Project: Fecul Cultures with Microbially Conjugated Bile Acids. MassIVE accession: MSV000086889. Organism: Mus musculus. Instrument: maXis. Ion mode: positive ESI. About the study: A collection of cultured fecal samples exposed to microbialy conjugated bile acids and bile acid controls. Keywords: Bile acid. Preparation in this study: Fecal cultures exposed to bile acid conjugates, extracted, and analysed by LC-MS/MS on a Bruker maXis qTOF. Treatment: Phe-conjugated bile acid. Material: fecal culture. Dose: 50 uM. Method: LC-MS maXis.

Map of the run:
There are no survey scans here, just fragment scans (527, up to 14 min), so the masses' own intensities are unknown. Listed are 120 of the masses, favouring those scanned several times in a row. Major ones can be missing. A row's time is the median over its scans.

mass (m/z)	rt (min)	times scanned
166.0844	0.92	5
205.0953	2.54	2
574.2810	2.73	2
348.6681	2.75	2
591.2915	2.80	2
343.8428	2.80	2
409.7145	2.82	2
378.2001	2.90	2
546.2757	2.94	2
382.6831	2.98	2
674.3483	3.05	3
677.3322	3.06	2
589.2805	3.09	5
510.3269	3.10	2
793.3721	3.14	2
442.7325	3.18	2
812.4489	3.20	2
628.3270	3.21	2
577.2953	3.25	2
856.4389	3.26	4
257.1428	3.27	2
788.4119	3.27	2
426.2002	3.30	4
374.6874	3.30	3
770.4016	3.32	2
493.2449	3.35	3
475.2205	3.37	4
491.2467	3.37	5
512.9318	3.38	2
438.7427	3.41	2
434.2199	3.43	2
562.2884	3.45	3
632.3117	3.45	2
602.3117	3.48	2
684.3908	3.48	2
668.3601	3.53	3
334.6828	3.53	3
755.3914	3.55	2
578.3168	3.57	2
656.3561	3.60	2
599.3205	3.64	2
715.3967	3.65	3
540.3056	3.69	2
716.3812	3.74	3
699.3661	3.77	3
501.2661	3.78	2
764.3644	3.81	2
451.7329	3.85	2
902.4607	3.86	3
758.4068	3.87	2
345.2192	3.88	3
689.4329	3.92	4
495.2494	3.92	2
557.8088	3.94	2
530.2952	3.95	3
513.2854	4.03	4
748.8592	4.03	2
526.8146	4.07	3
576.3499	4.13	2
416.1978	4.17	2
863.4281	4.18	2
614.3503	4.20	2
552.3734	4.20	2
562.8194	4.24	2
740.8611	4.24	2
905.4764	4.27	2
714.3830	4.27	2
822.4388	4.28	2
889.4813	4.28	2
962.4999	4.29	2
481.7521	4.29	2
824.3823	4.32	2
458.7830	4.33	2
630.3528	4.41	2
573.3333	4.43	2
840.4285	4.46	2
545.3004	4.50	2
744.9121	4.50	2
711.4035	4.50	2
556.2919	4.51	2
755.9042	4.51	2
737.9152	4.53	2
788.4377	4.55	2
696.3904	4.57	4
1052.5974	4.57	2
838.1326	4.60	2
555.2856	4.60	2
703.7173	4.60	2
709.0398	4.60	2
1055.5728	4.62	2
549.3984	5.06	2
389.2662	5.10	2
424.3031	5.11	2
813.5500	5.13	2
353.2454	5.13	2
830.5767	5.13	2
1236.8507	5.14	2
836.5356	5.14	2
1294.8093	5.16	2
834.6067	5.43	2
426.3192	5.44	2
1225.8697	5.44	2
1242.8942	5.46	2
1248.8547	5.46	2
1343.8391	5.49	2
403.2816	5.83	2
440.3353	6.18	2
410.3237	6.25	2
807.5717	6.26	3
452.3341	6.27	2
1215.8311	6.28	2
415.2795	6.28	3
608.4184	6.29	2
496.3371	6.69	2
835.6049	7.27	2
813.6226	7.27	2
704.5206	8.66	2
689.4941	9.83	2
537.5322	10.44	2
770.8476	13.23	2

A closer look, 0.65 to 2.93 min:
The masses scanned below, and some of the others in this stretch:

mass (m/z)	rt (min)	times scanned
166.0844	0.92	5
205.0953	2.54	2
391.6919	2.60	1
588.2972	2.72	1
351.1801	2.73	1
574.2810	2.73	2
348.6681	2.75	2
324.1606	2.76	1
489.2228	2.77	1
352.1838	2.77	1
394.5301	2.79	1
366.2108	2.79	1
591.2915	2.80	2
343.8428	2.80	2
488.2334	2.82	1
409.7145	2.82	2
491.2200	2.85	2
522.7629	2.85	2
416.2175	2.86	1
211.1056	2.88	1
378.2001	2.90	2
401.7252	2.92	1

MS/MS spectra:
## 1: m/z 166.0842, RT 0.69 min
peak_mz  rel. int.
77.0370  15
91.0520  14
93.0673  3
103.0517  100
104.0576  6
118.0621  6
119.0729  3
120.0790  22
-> Mass differences fit CH2O2 to 120.0790, C2H5NO2 to 91.0520.

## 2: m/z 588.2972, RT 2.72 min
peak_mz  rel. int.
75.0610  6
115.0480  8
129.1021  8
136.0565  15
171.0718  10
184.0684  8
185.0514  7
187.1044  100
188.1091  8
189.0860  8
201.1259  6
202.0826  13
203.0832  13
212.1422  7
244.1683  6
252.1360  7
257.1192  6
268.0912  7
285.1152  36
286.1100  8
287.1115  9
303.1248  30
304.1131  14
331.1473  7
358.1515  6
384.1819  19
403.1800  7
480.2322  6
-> C24H42N7O10+; most likely C24H41N7O10 as [M+H]+. No structure assigned. (p = 0.88). Likely class: Carboxylic acids and derivatives. This scan alone may not settle the call.
Peak assignments: 129.1021 C6H13N2O+; 201.1259 C14H17O+; 203.0832 C16H11+; 212.1422 C15H18N+; 244.1683 C16H22NO+; 252.1360 C17H18NO+; 331.1473 C14H23N2O7+; 358.1515 C10H24N5O9+

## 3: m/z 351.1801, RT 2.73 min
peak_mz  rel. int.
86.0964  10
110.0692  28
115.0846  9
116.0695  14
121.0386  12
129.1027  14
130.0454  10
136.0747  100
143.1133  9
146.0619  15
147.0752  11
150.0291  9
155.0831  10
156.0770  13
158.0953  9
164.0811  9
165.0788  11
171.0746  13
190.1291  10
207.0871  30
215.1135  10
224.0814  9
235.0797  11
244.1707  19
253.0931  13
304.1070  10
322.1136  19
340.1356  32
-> Small ions: 158.0953 C11H12N+, 129.1027 C6H13N2O+, 116.0695 C5H10NO2+, 115.0846 C5H11N2O+, 86.0964 C5H12N+.

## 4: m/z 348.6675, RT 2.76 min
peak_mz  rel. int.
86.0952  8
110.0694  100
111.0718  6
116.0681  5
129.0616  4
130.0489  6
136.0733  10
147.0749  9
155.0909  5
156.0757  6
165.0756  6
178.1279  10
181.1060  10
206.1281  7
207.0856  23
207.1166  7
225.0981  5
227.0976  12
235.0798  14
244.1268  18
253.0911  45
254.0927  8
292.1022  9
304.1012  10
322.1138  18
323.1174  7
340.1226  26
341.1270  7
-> Small ions: 130.0489 C5H8NO3+, 86.0952 C5H12N+.

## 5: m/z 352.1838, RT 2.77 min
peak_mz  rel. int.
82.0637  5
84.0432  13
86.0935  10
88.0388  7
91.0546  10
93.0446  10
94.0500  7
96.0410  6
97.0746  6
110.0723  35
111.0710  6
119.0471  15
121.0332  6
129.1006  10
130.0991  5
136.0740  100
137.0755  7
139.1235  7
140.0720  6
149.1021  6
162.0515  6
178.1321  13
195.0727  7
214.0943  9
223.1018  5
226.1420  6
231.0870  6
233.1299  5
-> Ion formula probably C17H26N3O5+. (p = 0.54).
Chance of each structure for C17H25N3O5 [M+H]+: Tyr-Leu-Gly, CC(C)CC(NC(=O)C(N)Cc1ccc(O)cc1)C(=O)NCC(=O)O, p=0.23; Tyr-Gly-Ile, CCC(C)C(NC(=O)CNC(=O)C(N)Cc1ccc(O)cc1)C(=O)O, p=0.05; Tyr-Ala-Val, CC(NC(=O)C(N)Cc1ccc(O)cc1)C(=O)NC(C(=O)O)C(C)C, p=0.04; other, p=0.68
Peak assignments: 82.0637 C5H8N+; 84.0432 C4H6NO+; 88.0388 C3H6NO2+; 91.0546 C7H7+; 93.0446 C5H5N2+; 94.0500 C2H8NO3+; 97.0746 C5H9N2+; 119.0471 C8H7O+; 129.1006 C6H13N2O+; 136.0740 C8H10NO+; 178.1321 C10H16N3+; 226.1420 C12H20NO3+

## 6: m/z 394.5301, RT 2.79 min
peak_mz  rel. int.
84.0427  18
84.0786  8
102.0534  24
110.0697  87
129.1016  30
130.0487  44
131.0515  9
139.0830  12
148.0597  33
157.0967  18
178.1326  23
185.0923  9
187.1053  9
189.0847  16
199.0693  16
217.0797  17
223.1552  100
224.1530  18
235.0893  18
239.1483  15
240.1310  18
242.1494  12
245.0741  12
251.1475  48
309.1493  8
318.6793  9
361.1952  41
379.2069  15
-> Small ions: 102.0534 C4H8NO2+, 84.0786 C5H10N+.

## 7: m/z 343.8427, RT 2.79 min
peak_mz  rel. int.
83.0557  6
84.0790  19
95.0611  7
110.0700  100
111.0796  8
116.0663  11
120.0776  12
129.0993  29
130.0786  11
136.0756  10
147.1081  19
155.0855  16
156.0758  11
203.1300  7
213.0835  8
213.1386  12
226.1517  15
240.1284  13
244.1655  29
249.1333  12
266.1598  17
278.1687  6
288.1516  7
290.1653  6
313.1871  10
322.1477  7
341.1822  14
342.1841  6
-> Small ions: 95.0611 C5H7N2+, 84.0790 C5H10N+. Commonly read as 84.0790 (lysine or pipecolate immonium), though other structures fit.

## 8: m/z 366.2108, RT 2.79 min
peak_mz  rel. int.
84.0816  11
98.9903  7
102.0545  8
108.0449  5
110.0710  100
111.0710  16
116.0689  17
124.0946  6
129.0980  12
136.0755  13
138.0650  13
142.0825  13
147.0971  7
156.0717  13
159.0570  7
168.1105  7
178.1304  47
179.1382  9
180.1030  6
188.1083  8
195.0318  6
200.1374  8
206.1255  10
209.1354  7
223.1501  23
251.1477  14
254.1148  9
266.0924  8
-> Ion formula probably C17H28N5O4+. (p = 0.58).
Chance of each structure for C17H27N5O4 [M+H]+: CCC(C)C(N)C(=O)NC(Cc1cnc[nH]1)C(=O)N1CCCC1C(=O)O, p=0.16; CCC(C)C(NC(=O)C(N)Cc1cnc[nH]1)C(=O)N1CCCC1C(=O)O, p=0.12; CC(C)CC(NC(=O)C(N)Cc1cnc[nH]1)C(=O)N1CCCC1C(=O)O, p=0.09; CC(C)CC(N)C(=O)NC(Cc1cnc[nH]1)C(=O)N1CCCC1C(=O)O, p=0.04; CC(C)CC(NC(=O)C1CCCN1C(=O)C(N)Cc1cnc[nH]1)C(=O)O, p=0.04; other, p=0.55
Peak assignments: 84.0816 C5H10N+; 102.0545 C4H8NO2+; 108.0449 C6H6NO+; 110.0710 C5H8N3+; 116.0689 C5H10NO2+; 136.0755 C8H10NO+; 138.0650 C6H8N3O+; 168.1105 C8H14N3O+; 179.1382 C7H19N2O3+; 200.1374 C9H18N3O2+; 206.1255 C11H16N3O+; 251.1477 C12H19N4O2+

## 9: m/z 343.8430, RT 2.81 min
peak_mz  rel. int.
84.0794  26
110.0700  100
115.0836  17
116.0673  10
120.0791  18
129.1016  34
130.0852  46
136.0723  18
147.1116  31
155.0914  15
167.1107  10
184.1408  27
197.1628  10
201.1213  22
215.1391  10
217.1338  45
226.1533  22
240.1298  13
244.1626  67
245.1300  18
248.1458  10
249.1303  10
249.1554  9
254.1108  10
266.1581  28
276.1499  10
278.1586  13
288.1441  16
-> Small ions: 84.0794 C5H10N+. Commonly read as 84.0794 (lysine or pipecolate immonium), though other structures fit.

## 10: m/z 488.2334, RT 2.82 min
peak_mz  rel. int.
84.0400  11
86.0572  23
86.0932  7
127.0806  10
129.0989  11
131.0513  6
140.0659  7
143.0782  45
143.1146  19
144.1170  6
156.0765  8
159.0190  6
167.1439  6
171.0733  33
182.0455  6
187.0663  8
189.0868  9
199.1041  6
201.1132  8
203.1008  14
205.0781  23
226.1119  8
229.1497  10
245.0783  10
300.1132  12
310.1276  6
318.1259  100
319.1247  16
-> C20H34N5O9+; most likely C20H33N5O9 as [M+H]+. No structure assigned. (p = 0.71).
Chance of each structure for C20H33N5O9 [M+H]+: CC(C)CC(NC(=O)CN)C(=O)N1CC(O)CC1C(=O)NCC(=O)NC(CCC(=O)O)C(=O)O, p=0.25; CCC(C)C(NC(=O)CN)C(=O)N1CC(O)CC1C(=O)NCC(=O)NC(CCC(=O)O)C(=O)O (in silico), p=0.03; other, p=0.72
Peak assignments: 156.0765 C6H10N3O2+; 189.0868 C7H13N2O4+; 203.1008 C8H15N2O4+; 226.1119 C5H16N5O5+; 300.1132 C7H18N5O8+; 310.1276 C15H20NO6+; 319.1247 C11H19N4O7+

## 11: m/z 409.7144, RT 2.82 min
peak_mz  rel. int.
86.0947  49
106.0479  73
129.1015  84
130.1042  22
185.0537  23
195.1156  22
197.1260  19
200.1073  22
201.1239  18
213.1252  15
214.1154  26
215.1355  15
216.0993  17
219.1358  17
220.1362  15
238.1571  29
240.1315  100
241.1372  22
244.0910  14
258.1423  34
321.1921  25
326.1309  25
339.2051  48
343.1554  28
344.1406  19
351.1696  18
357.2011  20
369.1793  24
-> Small ions: 106.0479 C3H8NO3+, 86.0947 C5H12N+. Commonly read as 86.0947 (leucine or isoleucine immonium), though other structures fit.

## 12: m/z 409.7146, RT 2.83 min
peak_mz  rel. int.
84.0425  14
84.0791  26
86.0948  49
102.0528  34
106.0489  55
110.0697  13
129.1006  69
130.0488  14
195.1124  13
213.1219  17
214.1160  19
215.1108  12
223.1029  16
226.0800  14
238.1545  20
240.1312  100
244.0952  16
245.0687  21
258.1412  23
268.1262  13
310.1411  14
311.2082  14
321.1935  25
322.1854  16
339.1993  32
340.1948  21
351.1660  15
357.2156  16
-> Small ions: 106.0489 C3H8NO3+, 102.0528 C4H8NO2+, 86.0948 C5H12N+, 84.0791 C5H10N+. Commonly read as 86.0948 (leucine or isoleucine immonium), 84.0791 (lysine or pipecolate immonium), though other structures fit.

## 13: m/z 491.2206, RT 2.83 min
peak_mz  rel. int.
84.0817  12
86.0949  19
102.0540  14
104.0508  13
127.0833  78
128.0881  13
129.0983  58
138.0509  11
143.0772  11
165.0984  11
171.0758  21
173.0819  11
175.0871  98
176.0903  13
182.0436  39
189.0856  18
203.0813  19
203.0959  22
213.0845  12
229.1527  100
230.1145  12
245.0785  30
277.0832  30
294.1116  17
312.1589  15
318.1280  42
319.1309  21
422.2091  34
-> Small ions: 102.0540 C4H8NO2+, 86.0949 C5H12N+. Commonly read as 86.0949 (leucine or isoleucine immonium), though other structures fit.

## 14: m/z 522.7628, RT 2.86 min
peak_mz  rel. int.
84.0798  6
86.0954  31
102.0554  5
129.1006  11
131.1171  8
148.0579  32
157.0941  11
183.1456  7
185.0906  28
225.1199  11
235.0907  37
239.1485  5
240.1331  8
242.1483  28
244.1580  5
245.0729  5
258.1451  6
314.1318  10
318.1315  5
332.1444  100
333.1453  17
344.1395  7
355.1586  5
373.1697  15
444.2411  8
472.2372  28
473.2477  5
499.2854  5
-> Small ions: 86.0954 C5H12N+, 84.0798 C5H10N+. Commonly read as 86.0954 (leucine or isoleucine immonium), though other structures fit.

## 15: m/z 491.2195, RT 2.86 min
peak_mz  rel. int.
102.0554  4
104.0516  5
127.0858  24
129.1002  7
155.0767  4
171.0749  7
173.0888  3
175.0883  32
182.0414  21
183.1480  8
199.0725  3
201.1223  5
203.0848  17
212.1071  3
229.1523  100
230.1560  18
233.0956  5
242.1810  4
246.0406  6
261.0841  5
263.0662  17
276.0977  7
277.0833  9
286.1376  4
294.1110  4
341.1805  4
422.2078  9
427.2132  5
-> C20H35N4O8S+; most likely C20H34N4O8S as [M+H]+. No structure assigned. This scan alone may not settle the call. (p = 0.71).
Peak assignments: 104.0516 C4H10NS+; 127.0858 C6H11N2O+; 129.1002 C6H13N2O+; 171.0749 C7H11N2O3+; 175.0883 C7H15N2OS+; 183.1480 C10H19N2O+; 201.1223 C9H17N2O3+; 229.1523 C11H21N2O3+; 246.0406 C9H12NO5S+; 276.0977 C10H18N3O4S+; 277.0833 C10H17N2O5S+; 427.2132 C19H31N4O7+ loss of CH4OS

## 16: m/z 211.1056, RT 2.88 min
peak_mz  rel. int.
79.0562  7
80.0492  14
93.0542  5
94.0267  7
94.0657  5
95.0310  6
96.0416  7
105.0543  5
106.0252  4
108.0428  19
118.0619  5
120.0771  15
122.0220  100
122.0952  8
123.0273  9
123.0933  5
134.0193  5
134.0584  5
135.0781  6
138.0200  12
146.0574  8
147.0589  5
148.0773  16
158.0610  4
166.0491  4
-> C10H15N2O3+; most likely C10H14N2O3 as [M+H]+. No structure assigned. This scan alone may not settle the call. (p = 0.72).
Peak assignments: 80.0492 C5H6N+; 93.0542 C3H9O3+; 94.0267 C5H4NO+; 94.0657 C6H8N+; 105.0543 C4H9O3+; 108.0428 C6H6NO+; 122.0220 C6H4NO2+ loss of C4H11NO; 122.0952 C8H12N+ loss of C2H3NO3; 134.0584 C8H8NO+ loss of C2H7NO2; 135.0781 C9H11O+ loss of CH4N2O2; 146.0574 C9H8NO+; 166.0491 C8H8NO3+ loss of C2H7N

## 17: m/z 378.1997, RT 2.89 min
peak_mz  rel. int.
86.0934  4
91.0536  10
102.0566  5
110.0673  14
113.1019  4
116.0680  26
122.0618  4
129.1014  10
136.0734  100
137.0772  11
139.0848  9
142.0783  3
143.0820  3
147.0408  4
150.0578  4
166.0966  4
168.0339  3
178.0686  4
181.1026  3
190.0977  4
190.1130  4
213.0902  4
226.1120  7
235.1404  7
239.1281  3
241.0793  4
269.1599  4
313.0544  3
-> C19H28N3O5+; most likely C19H27N3O5 as [M+H]+. No structure assigned. This scan alone may not settle the call. (p = 0.72).
Chance of each structure for C19H27N3O5 [M+H]+: Val-Tyr-Pro, CC(C)C(N)C(=O)NC(Cc1ccc(O)cc1)C(=O)N1CCCC1C(=O)O, p=0.11; Tyr-Val-Pro, CC(C)C(NC(=O)C(N)Cc1ccc(O)cc1)C(=O)N1CCCC1C(=O)O, p=0.09; other, p=0.80
Peak assignments: 91.0536 C7H7+; 116.0680 C5H10NO2+; 129.1014 C6H13N2O+; 136.0734 C8H10NO+; 139.0848 C7H11N2O+; 166.0966 C8H12N3O+; 178.0686 C6H12NO5+; 213.0902 C14H13O2+; 235.1404 C13H19N2O2+; 241.0793 C10H13N2O5+

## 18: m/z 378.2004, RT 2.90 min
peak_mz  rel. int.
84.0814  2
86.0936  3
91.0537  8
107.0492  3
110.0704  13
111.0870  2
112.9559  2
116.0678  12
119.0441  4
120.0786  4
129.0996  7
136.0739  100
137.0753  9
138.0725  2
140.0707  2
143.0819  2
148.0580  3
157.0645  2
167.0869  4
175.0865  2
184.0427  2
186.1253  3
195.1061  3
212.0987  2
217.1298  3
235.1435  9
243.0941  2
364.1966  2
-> Likely Tyr-Val-Pro, CC(C)C(NC(=O)C(N)Cc1ccc(O)cc1)C(=O)N1CCCC1C(=O)O or a close isomer (C19H27N3O5, [M+H]+). (p = 0.74). Likely class: Carboxylic acids and derivatives.
Peak assignments: 91.0537 C7H7+; 110.0704 C5H8N3+; 119.0441 C3H7N2O3+; 120.0786 C8H10N+; 129.0996 C6H13N2O+; 136.0739 C8H10NO+; 235.1435 C13H19N2O2+

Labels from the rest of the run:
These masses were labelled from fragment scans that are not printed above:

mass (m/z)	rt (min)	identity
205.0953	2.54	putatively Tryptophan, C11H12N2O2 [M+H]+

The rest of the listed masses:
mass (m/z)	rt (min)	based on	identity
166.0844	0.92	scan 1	unlabelled
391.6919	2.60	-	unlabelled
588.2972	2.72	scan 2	probably C24H41N7O10 [M+H]+
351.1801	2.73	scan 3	unlabelled
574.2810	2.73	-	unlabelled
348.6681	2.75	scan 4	unlabelled
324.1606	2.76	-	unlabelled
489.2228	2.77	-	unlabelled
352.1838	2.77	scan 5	tentatively C17H26N3O5+
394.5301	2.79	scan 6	unlabelled
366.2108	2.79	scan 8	tentatively C17H28N5O4+
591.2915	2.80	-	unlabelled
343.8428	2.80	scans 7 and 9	unlabelled
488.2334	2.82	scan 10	probably C20H33N5O9 [M+H]+
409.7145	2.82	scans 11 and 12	unlabelled
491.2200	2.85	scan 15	probably C20H34N4O8S [M+H]+
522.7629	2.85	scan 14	unlabelled
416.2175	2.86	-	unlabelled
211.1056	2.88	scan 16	probably C10H14N2O3 [M+H]+
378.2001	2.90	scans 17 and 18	likely Tyr-Val-Pro or an isomer, C19H27N3O5 [M+H]+
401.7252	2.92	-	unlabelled